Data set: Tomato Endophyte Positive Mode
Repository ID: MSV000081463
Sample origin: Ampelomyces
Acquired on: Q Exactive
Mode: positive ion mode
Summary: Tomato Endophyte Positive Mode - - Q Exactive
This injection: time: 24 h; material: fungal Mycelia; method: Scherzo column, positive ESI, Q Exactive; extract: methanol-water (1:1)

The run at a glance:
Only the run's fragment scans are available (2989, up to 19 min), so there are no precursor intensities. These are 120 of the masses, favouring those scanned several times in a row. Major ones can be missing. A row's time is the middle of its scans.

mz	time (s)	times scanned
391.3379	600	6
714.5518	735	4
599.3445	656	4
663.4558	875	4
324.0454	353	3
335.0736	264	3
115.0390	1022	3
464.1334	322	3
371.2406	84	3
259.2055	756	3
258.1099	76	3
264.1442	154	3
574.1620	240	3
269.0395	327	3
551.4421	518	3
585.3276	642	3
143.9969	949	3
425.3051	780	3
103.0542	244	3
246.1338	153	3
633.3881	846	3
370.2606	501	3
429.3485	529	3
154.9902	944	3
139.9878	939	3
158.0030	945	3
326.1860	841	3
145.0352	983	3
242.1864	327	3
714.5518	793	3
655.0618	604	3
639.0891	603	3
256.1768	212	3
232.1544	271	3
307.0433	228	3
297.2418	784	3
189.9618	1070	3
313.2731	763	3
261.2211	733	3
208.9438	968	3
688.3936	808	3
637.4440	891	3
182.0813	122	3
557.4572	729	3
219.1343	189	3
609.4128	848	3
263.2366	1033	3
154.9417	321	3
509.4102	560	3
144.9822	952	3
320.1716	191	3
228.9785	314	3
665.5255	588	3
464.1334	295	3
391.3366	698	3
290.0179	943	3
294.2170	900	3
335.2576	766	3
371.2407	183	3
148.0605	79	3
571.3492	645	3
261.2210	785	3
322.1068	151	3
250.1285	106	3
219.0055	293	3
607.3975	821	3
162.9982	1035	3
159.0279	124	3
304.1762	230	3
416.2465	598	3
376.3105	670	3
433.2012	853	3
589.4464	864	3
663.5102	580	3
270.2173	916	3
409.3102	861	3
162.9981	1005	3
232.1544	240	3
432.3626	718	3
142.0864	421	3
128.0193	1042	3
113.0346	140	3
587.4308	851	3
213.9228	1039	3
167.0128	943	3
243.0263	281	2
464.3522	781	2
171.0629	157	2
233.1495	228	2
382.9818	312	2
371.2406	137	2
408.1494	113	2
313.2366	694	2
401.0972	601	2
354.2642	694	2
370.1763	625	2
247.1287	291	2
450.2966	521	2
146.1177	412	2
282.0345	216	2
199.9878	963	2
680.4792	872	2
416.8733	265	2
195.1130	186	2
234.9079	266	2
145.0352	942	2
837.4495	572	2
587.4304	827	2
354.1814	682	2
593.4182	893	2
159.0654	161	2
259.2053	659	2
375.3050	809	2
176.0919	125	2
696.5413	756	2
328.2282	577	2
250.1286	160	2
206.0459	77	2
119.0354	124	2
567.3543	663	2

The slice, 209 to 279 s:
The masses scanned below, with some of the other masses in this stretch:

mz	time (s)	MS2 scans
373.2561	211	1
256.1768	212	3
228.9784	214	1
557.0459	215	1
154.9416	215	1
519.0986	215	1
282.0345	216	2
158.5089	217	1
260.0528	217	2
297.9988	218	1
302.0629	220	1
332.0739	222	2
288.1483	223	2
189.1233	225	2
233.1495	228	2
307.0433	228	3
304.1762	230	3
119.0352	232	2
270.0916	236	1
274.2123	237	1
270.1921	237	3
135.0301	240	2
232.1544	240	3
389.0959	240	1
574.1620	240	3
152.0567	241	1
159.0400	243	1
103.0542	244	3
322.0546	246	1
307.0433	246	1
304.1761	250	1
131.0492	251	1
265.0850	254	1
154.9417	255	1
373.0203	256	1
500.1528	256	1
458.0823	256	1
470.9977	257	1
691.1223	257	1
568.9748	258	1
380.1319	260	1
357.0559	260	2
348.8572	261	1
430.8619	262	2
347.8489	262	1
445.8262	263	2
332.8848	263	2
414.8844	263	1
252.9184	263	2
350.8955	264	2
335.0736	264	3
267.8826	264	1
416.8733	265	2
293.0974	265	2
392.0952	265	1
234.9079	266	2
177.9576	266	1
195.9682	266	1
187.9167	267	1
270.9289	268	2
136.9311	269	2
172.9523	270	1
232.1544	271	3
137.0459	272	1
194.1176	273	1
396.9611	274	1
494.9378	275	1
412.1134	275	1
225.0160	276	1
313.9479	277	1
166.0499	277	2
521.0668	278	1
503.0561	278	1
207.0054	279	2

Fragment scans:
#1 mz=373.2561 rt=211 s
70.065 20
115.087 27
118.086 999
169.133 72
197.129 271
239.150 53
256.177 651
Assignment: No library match. Tentative formulas, best first: C16H33N6O4+ 0.79. If right, neutral C16H32N6O4, [M+H]+. If C16H33N6O4+: peaks explained: 256.177 C11H22N5O2+, 239.150 C11H19N4O2+, 197.129 C10H17N2O2+, 169.133 C9H17N2O+, 118.086 C5H12NO2+.

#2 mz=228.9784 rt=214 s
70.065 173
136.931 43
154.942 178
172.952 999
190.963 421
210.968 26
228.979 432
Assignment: Reads as inorganic or metal-containing ion.

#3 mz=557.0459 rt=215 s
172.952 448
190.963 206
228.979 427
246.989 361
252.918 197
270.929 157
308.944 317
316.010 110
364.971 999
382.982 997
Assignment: Reads as inorganic or metal-containing ion.

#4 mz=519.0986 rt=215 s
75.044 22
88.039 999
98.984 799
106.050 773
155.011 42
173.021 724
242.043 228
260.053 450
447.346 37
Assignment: Tentatively glycero-3-phosphoserine, NC(COP(=O)(O)OCC(O)CO)C(=O)O (C6H14NO8P, [2M+H]+). Class: Glycerophospholipids. Another ion of the same compound would help confirm this.
Peaks:
260.053: C6H15NO8P+
242.043: C6H13NO7P+
173.021: C3H10O6P+
155.011: C3H8O5P+
106.050: C3H8NO3+
98.984: H4O4P+
88.039: C3H6NO2+

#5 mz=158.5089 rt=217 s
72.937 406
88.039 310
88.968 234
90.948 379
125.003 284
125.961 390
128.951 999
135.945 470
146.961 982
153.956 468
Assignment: Reads as inorganic or metal-containing ion.

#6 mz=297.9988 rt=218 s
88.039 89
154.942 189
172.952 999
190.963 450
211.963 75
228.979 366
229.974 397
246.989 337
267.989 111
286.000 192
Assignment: Reads as inorganic or metal-containing ion.

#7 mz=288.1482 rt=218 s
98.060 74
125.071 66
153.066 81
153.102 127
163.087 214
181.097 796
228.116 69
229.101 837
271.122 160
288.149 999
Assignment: C11H22N5O2S+; most likely C11H21N5O2S as [M+H]+. No structure assigned.
Peaks:
288.149: precursor
271.122: C11H19N4O2S+ (loss of NH3)
229.101: C10H17N2O2S+ (loss of CH5N3)
228.116: C10H18N3OS+ (loss of CH4N2O)
181.097: C9H13N2O2+
163.087: C9H11N2O+
153.102: C8H13N2O+
153.066: C7H9N2O2+
125.071: C6H9N2O+
98.060: C5H8NO+
Chance of each structure for C11H21N5O2S [M+H]+:
CSCCC1NC(=O)C(CCCNC(=N)N)NC1=O (in silico) (0.20)
not listed (0.80)

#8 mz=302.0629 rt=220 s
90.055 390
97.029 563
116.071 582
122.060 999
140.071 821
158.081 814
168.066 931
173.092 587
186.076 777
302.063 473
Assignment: Tentative composition C8H17NO9P+.
Peaks:
302.063: precursor
158.081: C7H12NO3+
140.071: C7H10NO2+
122.060: C7H8NO+
116.071: C5H10NO2+
97.029: C5H5O2+
90.055: C3H8NO2+
Chance of each structure for C8H16NO9P [M+H]+:
CC(NCC(=O)C(O)C(O)COP(=O)(O)O)C(=O)O (in silico) (0.13)
not listed (0.87)

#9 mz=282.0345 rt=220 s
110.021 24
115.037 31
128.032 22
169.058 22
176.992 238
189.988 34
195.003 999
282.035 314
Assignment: Appears at about the same time as scan 4, and the two masses fit one molecule, C6H14NO8P, as [2M+H]+ there and [M+Na]+ here. Tentatively glycero-3-phosphoserine, NC(COP(=O)(O)OCC(O)CO)C(=O)O (C6H14NO8P, [M+Na]+).
Peaks:
282.035: precursor
195.003: C3H9NaO6P+ (loss of C3H5NO2)
176.992: C3H7NaO5P+
Chance of each structure for C6H14NO8P [M+Na]+:
glycero-3-phosphoserine, NC(COP(=O)(O)OCC(O)CO)C(=O)O (0.68)
NC(COP(=O)(O)OC(CO)CO)C(=O)O (0.07)
not listed (0.25)

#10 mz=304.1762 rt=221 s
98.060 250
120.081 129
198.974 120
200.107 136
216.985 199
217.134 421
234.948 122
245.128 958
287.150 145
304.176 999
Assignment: [M+H]+ of C15H21N5O2; a weak lead is N=C(N)NCCCC1NC(=O)C(Cc2ccccc2)NC1=O or something close to it. Class: Carboxylic acids and derivatives.
Peaks:
304.176: precursor
287.150: C15H19N4O2+ (loss of NH3)
245.128: C14H17N2O2+ (loss of CH5N3)
217.134: C13H17N2O+ (loss of C2H5N3O)
200.107: C13H14NO+
120.081: C8H10N+
98.060: C5H8NO+

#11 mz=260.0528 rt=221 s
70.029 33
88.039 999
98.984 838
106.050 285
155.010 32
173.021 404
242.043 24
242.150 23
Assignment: Appears at about the same time as scan 4, and the two masses fit one molecule, C6H14NO8P, as [2M+H]+ there and [M+H]+ here. Likely glycero-3-phosphoserine, NC(COP(=O)(O)OCC(O)CO)C(=O)O (C6H14NO8P, [M+H]+). Class: Glycerophospholipids.
Peaks:
173.021: C3H10O6P+ (loss of C3H5NO2)
106.050: C3H8NO3+
98.984: H4O4P+
88.039: C3H6NO2+
Chance of each structure for C6H14NO8P [M+H]+:
glycero-3-phosphoserine, NC(COP(=O)(O)OCC(O)CO)C(=O)O (0.75)
NC(COP(=O)(O)OC(CO)CO)C(=O)O (0.05)
not listed (0.20)

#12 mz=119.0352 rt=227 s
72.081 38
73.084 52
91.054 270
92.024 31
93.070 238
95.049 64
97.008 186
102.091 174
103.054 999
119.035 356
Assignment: Tentative composition C5H3N4+. Another ion of the same compound would help confirm this.

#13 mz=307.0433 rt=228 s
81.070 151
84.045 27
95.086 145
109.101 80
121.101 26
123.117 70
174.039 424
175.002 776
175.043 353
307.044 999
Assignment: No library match. No formula scored well. Precursor loses C5H8O4 to 175.002. Low-mass fragments fit 95.086 C7H11+, 81.070 C6H9+.

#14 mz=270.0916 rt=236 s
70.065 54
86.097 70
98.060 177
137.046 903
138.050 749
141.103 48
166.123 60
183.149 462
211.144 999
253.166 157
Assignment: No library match. No formula scored well. Precursor loses C5H8O4 to 138.050. Low-mass fragments fit 166.123 C10H16NO+, 98.060 C5H8NO+, 86.097 C5H12N+, 70.065 C4H8N+.

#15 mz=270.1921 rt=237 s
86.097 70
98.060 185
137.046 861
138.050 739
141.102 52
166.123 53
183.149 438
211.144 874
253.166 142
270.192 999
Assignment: [M+H]+ of C12H23N5O2; a weak lead is cyclo(L-Leu-Arg), CC(C)CC1NC(=O)C(CCCNC(=N)N)NC1=O or something close to it.
Peaks:
270.192: precursor
253.166: C12H21N4O2+ (loss of NH3)
211.144: C11H19N2O2+ (loss of CH5N3)
183.149: C10H19N2O+ (loss of C2H5N3O)
166.123: C10H16NO+
141.102: C7H13N2O+
137.046: C5H5N4O+
98.060: C5H8NO+
86.097: C5H12N+

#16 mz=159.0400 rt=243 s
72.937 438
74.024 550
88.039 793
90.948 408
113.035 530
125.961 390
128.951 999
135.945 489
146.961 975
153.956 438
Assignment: Ion formula C5H7N2O4+; adduct and structure open. Some main peaks are unassigned, so the spectrum may be mixed.

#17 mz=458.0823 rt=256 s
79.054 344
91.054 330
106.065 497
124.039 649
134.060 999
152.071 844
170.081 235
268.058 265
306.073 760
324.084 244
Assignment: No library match. Tentative formulas, best first: C20H16N3O10+ 0.33; C16H22NNaO11P+ 0.18. Low-mass fragments fit 170.081 C8H12NO3+, 152.071 C8H10NO2+, 124.039 C6H6NO2+, 106.065 C7H8N+, 91.054 C7H7+, 79.054 C6H7+. Possible markers: 91.054 (benzyl or tropylium).

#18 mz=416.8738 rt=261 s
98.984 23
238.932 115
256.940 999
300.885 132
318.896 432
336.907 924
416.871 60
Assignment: Reads as inorganic or metal-containing ion.

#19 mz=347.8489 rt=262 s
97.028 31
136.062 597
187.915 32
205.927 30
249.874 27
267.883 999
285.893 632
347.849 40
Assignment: Reads as inorganic or metal-containing ion.

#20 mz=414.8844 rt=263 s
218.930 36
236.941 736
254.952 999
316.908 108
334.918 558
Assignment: Reads as inorganic or metal-containing ion.

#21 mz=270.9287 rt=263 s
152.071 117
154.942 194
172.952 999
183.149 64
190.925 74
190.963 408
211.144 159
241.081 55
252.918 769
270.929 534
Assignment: Reads as inorganic or metal-containing ion.

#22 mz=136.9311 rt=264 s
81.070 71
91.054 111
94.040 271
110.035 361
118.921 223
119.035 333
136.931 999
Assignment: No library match. No formula scored well. Precursor loses H2O to 118.921.

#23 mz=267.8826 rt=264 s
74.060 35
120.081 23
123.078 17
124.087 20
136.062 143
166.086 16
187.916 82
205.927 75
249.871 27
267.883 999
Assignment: Reads as inorganic or metal-containing ion.

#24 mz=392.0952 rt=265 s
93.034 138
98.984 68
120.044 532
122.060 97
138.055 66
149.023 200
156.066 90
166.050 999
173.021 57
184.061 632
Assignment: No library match. Tentative formulas, best first: C16H19NNaO9+ 0.45. Low-mass fragments fit 156.066 C7H10NO3+, 138.055 C7H8NO2+, 122.060 C7H8NO+, 93.034 C6H5O+.

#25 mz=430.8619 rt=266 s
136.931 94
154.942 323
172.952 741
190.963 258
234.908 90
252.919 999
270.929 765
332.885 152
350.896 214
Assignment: Reads as inorganic or metal-containing ion.

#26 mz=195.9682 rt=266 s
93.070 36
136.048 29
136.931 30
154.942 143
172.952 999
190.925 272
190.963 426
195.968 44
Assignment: Reads as inorganic or metal-containing ion. A better scan would help confirm this.

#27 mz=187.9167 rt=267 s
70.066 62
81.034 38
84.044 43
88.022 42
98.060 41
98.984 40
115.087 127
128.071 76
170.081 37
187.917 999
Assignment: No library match. No formula scored well.

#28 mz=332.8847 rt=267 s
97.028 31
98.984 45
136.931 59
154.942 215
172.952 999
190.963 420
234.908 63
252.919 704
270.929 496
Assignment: Reads as inorganic or metal-containing ion.

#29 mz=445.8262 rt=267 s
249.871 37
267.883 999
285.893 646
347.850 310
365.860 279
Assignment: Reads as inorganic or metal-containing ion.

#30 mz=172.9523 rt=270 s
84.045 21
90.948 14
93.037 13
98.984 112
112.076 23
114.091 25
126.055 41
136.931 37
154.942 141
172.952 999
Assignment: Probably not a sample metabolite as such: iron adduct ion, FeC2H3N3O3+.

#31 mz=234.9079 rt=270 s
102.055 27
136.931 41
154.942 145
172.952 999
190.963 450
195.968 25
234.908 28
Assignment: Reads as inorganic or metal-containing ion.

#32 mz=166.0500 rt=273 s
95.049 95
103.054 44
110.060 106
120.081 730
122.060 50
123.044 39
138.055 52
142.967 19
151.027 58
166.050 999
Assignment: C8H8NO3+; most likely C8H7NO3 as [M+H]+. No structure assigned.

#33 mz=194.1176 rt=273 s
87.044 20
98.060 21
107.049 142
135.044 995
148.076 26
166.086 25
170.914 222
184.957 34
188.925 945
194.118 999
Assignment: Tentatively (4-carboxyphenyl)methyl-trimethylazanium, C[N+](C)(C)Cc1ccc(C(=O)O)cc1 (C11H16NO2, [M]+).

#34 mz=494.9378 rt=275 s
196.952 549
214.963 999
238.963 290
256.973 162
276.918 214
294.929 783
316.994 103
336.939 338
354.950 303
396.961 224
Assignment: Reads as inorganic or metal-containing ion.

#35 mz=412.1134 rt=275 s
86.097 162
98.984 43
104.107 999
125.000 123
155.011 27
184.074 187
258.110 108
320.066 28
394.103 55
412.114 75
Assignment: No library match. Tentative formulas, best first: C16H24NNaO8P+ 0.39; C11H28NO11P2+ 0.29. Low-mass fragments fit 104.107 C5H14NO+, 86.097 C5H12N+. Possible markers: 104.107 (choline).

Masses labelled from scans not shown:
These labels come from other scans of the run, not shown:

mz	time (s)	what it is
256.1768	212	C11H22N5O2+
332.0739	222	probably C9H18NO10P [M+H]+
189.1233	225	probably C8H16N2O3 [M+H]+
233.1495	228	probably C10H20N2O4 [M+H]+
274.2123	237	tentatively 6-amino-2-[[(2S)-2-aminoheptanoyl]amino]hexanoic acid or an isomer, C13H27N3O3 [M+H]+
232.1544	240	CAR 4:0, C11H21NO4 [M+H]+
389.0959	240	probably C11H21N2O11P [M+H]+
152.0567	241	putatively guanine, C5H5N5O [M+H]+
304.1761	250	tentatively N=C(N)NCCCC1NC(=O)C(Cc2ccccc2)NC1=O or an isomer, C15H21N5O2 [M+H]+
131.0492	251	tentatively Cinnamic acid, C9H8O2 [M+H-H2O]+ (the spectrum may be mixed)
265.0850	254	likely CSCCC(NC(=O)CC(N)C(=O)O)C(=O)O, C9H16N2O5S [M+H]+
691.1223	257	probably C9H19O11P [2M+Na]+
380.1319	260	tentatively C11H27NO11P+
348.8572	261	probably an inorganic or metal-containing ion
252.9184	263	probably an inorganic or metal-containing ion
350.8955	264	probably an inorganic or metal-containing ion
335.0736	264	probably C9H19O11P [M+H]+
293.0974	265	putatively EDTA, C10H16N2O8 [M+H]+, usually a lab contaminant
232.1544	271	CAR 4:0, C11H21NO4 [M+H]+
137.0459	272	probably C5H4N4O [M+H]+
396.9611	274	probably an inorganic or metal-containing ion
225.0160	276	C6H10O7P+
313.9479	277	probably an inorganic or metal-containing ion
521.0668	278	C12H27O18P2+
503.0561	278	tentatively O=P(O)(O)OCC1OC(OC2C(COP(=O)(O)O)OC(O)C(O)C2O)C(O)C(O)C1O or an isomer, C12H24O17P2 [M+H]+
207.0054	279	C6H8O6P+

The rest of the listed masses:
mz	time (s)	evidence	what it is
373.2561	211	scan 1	unassigned
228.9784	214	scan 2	probably an inorganic or metal-containing ion
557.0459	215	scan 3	probably an inorganic or metal-containing ion
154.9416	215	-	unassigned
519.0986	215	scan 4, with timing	probably [2M+H]+ of the molecule that gives 260.0528 (likely glycero-3-phosphoserine)
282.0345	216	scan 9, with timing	probably [M+Na]+ of the molecule that gives 260.0528 (likely glycero-3-phosphoserine)
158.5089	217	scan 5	probably an inorganic or metal-containing ion
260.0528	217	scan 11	likely glycero-3-phosphoserine, C6H14NO8P [M+H]+
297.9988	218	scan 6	probably an inorganic or metal-containing ion
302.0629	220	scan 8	tentatively C8H17NO9P+
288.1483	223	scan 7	probably C11H21N5O2S [M+H]+
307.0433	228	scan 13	unassigned
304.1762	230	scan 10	tentatively N=C(N)NCCCC1NC(=O)C(Cc2ccccc2)NC1=O or an isomer, C15H21N5O2 [M+H]+
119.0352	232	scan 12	tentatively C5H3N4+
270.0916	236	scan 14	unassigned
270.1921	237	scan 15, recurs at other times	tentatively cyclo(L-Leu-Arg) or an isomer, C12H23N5O2 [M+H]+ (perhaps background, or a peak's tail)
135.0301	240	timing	probably [M+H-NH3]+ of the molecule that gives 152.0567 (putatively guanine)
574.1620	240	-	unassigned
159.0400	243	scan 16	probably C5H7N2O4+ (the spectrum may be mixed)
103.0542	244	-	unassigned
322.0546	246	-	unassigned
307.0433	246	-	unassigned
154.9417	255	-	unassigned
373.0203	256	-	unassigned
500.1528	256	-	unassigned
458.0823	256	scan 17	unassigned
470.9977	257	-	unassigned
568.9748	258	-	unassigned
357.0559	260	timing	probably [M+Na]+ of the molecule that gives 335.0736 (C9H19O11P)
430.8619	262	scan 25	probably an inorganic or metal-containing ion
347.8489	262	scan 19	probably an inorganic or metal-containing ion
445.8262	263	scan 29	probably an inorganic or metal-containing ion
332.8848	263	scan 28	probably an inorganic or metal-containing ion
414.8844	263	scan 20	probably an inorganic or metal-containing ion
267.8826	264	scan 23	probably an inorganic or metal-containing ion
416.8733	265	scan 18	probably an inorganic or metal-containing ion
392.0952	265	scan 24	unassigned
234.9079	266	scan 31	probably an inorganic or metal-containing ion
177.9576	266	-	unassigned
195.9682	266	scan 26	probably an inorganic or metal-containing ion
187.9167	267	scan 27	unassigned
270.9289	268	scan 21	probably an inorganic or metal-containing ion
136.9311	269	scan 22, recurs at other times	unassigned (perhaps background, or a peak's tail)
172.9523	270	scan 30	probably an iron adduct ion
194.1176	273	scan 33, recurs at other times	tentatively (4-carboxyphenyl)methyl-trimethylazanium, C11H16NO2 [M]+, usually a lab contaminant (perhaps background, or a peak's tail)
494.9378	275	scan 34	probably an inorganic or metal-containing ion
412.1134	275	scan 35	unassigned
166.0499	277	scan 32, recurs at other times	probably C8H7NO3 [M+H]+ (perhaps background, or a peak's tail)

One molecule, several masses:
- At 217 s, 3 masses probably come from one molecule, likely glycero-3-phosphoserine (C6H14NO8P): 260.0528 [M+H]+, 282.0345 [M+Na]+ and 519.0986 [2M+H]+.
- At 241 s, 2 masses probably come from one molecule, putatively guanine (C5H5N5O): 152.0567 [M+H]+ and 135.0301 [M+H-NH3]+.
- At 264 s, 2 masses probably come from one molecule, C9H19O11P: 335.0736 [M+H]+ and 357.0559 [M+Na]+.